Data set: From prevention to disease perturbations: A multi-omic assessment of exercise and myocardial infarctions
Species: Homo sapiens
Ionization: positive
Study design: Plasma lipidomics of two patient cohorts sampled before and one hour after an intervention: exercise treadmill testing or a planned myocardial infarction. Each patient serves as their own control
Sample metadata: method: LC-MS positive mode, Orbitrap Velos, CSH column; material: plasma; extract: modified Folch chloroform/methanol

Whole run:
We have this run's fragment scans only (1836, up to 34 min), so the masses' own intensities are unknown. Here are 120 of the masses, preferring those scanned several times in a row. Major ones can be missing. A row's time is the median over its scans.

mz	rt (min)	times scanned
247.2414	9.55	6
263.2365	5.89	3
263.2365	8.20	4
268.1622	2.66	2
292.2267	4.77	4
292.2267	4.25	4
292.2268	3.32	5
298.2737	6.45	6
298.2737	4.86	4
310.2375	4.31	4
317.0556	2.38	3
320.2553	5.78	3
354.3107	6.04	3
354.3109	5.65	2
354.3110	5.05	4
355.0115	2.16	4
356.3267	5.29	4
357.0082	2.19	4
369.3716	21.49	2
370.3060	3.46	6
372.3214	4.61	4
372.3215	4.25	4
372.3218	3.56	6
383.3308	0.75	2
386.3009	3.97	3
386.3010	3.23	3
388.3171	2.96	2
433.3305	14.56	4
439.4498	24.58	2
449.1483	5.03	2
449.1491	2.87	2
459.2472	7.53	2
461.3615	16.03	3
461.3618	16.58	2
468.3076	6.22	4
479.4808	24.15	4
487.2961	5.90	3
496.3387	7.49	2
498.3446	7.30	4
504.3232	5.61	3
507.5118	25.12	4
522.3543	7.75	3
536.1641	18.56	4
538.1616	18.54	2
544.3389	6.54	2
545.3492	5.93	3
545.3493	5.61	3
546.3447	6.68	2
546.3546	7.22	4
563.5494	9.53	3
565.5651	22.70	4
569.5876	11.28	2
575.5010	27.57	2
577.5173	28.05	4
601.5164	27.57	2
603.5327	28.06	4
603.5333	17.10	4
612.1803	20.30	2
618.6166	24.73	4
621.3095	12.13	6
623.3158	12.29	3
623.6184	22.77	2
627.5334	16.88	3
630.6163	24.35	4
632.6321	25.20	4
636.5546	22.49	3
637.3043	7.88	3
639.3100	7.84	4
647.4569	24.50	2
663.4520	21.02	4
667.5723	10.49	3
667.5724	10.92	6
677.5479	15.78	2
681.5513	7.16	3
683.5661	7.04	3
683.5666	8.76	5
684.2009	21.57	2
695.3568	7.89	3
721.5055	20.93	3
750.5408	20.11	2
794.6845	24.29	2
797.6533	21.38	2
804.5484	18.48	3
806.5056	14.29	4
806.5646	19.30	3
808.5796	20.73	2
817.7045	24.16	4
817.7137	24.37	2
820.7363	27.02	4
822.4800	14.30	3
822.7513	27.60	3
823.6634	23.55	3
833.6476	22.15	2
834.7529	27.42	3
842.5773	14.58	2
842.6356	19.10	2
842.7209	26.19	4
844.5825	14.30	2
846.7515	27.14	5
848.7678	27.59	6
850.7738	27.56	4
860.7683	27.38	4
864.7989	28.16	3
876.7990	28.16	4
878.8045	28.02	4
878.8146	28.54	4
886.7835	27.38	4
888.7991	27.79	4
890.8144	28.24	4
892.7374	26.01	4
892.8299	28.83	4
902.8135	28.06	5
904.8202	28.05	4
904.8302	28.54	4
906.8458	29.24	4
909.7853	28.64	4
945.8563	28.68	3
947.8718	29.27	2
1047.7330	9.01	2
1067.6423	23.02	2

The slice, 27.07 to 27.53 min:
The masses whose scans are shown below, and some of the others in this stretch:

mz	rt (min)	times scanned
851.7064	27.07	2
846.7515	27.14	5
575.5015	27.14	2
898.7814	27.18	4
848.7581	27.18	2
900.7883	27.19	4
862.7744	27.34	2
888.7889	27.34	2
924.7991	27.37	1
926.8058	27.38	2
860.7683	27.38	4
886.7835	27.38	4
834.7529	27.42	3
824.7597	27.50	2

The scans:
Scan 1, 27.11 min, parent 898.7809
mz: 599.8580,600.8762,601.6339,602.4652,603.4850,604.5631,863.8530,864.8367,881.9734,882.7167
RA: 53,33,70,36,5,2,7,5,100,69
The ion is C57H104NO6+. This scan alone may not settle the call. Some main peaks are unassigned, so the spectrum may be mixed.

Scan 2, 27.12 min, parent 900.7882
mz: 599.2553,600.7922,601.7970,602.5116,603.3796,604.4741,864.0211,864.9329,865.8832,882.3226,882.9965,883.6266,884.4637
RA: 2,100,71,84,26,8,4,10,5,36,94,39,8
Tentative composition C57H104NO6+. What was isolated is the M+2 isotope of that ion.

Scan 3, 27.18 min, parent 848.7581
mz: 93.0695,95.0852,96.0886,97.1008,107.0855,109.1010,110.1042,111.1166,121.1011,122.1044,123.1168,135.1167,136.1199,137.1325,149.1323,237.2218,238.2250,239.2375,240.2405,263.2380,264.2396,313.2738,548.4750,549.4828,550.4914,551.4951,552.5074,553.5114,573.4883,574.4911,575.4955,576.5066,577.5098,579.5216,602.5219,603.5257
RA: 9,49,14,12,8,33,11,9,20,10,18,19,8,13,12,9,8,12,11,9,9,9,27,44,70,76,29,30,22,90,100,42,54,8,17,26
Tentative composition C53H100NO6+. What was isolated is the M+2 isotope of that ion.

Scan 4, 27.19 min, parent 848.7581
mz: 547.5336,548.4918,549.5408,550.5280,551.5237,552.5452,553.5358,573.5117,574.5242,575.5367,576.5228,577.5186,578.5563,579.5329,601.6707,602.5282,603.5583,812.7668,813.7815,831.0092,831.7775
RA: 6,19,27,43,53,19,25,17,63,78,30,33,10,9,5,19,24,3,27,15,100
Tentative composition C53H100NO6+. What was isolated is the M+2 isotope of that ion.

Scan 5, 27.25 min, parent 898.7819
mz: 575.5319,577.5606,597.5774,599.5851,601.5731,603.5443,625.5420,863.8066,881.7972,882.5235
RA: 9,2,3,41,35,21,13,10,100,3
The ion is C57H104NO6+. This scan alone may not settle the call.

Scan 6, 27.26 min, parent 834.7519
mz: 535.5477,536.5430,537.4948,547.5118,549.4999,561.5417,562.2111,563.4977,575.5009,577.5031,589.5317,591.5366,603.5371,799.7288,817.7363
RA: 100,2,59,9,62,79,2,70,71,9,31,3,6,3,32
The ion is C52H100NO6+.

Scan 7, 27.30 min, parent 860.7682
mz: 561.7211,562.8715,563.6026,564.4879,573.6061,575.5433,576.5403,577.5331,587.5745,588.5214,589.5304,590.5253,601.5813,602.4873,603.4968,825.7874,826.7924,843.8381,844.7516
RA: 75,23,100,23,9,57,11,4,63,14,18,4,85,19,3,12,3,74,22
Tentative composition C54H102NO6+.

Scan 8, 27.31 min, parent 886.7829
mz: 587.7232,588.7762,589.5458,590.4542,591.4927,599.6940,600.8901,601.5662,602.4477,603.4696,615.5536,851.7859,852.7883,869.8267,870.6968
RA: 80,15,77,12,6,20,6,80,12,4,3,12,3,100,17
Tentative composition C56H104NO6+.

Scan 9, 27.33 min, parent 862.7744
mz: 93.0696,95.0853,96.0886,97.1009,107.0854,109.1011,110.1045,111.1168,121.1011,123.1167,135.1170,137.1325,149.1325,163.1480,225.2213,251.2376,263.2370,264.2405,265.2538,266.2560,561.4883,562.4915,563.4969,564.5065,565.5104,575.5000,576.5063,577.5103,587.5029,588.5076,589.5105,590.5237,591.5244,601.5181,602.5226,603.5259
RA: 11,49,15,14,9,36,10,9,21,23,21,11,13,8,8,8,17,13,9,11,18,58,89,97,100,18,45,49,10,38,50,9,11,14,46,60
Tentative composition C54H102NO6+. What was isolated is the M+2 isotope of that ion.

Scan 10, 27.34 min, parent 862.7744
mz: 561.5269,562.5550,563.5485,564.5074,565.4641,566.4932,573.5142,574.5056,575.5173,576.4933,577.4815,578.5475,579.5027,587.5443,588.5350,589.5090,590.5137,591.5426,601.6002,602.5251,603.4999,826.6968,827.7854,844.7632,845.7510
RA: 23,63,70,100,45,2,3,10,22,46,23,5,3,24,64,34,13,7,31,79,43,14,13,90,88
The ion is C54H102NO6+. What was isolated is the M+2 isotope of that ion.

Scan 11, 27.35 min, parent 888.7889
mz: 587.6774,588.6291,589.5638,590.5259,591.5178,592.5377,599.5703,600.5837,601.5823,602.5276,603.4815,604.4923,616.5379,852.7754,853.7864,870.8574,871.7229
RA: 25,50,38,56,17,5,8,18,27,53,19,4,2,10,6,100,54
Tentative composition C56H104NO6+. What was isolated is the M+2 isotope of that ion.

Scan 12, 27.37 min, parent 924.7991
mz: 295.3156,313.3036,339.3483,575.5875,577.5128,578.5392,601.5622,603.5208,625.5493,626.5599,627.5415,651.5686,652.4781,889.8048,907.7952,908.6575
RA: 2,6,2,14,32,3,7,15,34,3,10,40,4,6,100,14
The ion is C59H106NO6+. Likely class: Glycerolipids.
Assigned peaks: 603.5208 = C38H69NO4+•; 651.5686 = C44H75O3+; 907.7952 = C59H105NO5+•

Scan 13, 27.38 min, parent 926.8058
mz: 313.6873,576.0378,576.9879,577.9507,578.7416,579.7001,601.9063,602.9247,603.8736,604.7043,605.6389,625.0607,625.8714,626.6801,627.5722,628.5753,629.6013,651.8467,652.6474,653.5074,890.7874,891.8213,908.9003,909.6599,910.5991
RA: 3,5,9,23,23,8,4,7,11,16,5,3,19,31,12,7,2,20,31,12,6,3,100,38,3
Tentative composition C59H106NO6+. What was isolated is the M+2 isotope of that ion.

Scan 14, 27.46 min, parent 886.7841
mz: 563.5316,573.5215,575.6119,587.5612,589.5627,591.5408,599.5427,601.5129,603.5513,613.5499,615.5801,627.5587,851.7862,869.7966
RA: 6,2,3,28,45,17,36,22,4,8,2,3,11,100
The ion is C56H104NO6+. This scan alone may not settle the call. Some main peaks are unassigned, so the spectrum may be mixed.

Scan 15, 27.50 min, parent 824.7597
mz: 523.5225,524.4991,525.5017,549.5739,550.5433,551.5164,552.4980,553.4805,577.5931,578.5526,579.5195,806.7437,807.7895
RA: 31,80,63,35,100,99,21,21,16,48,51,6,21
Tentative composition C51H100NO6+. What was isolated is the M+2 isotope of that ion.

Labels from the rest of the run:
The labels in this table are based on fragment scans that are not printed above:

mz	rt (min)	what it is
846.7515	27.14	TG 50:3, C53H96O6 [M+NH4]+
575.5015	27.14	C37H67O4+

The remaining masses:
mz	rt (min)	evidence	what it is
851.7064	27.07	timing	probably [M+Na]+ of the molecule that gives 846.7515 (TG 50:3)
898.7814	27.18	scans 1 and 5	probably C57H104NO6+ (the spectrum may be mixed)
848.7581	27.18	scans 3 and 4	perhaps an isotope peak of C53H100NO6+
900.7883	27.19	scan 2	perhaps an isotope peak of C57H104NO6+
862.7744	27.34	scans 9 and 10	perhaps an isotope peak of C54H102NO6+
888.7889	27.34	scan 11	perhaps an isotope peak of C56H104NO6+
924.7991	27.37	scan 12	C59H106NO6+
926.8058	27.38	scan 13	perhaps an isotope peak of C59H106NO6+
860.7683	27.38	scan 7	tentatively C54H102NO6+
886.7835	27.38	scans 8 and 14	tentatively C56H104NO6+
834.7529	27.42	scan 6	probably C52H100NO6+
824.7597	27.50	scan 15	perhaps an isotope peak of C51H100NO6+

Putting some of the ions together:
- At 27.14 min, 2 masses probably come from one molecule, TG 50:3 (C53H96O6): 846.7515 [M+NH4]+ and 851.7064 [M+Na]+.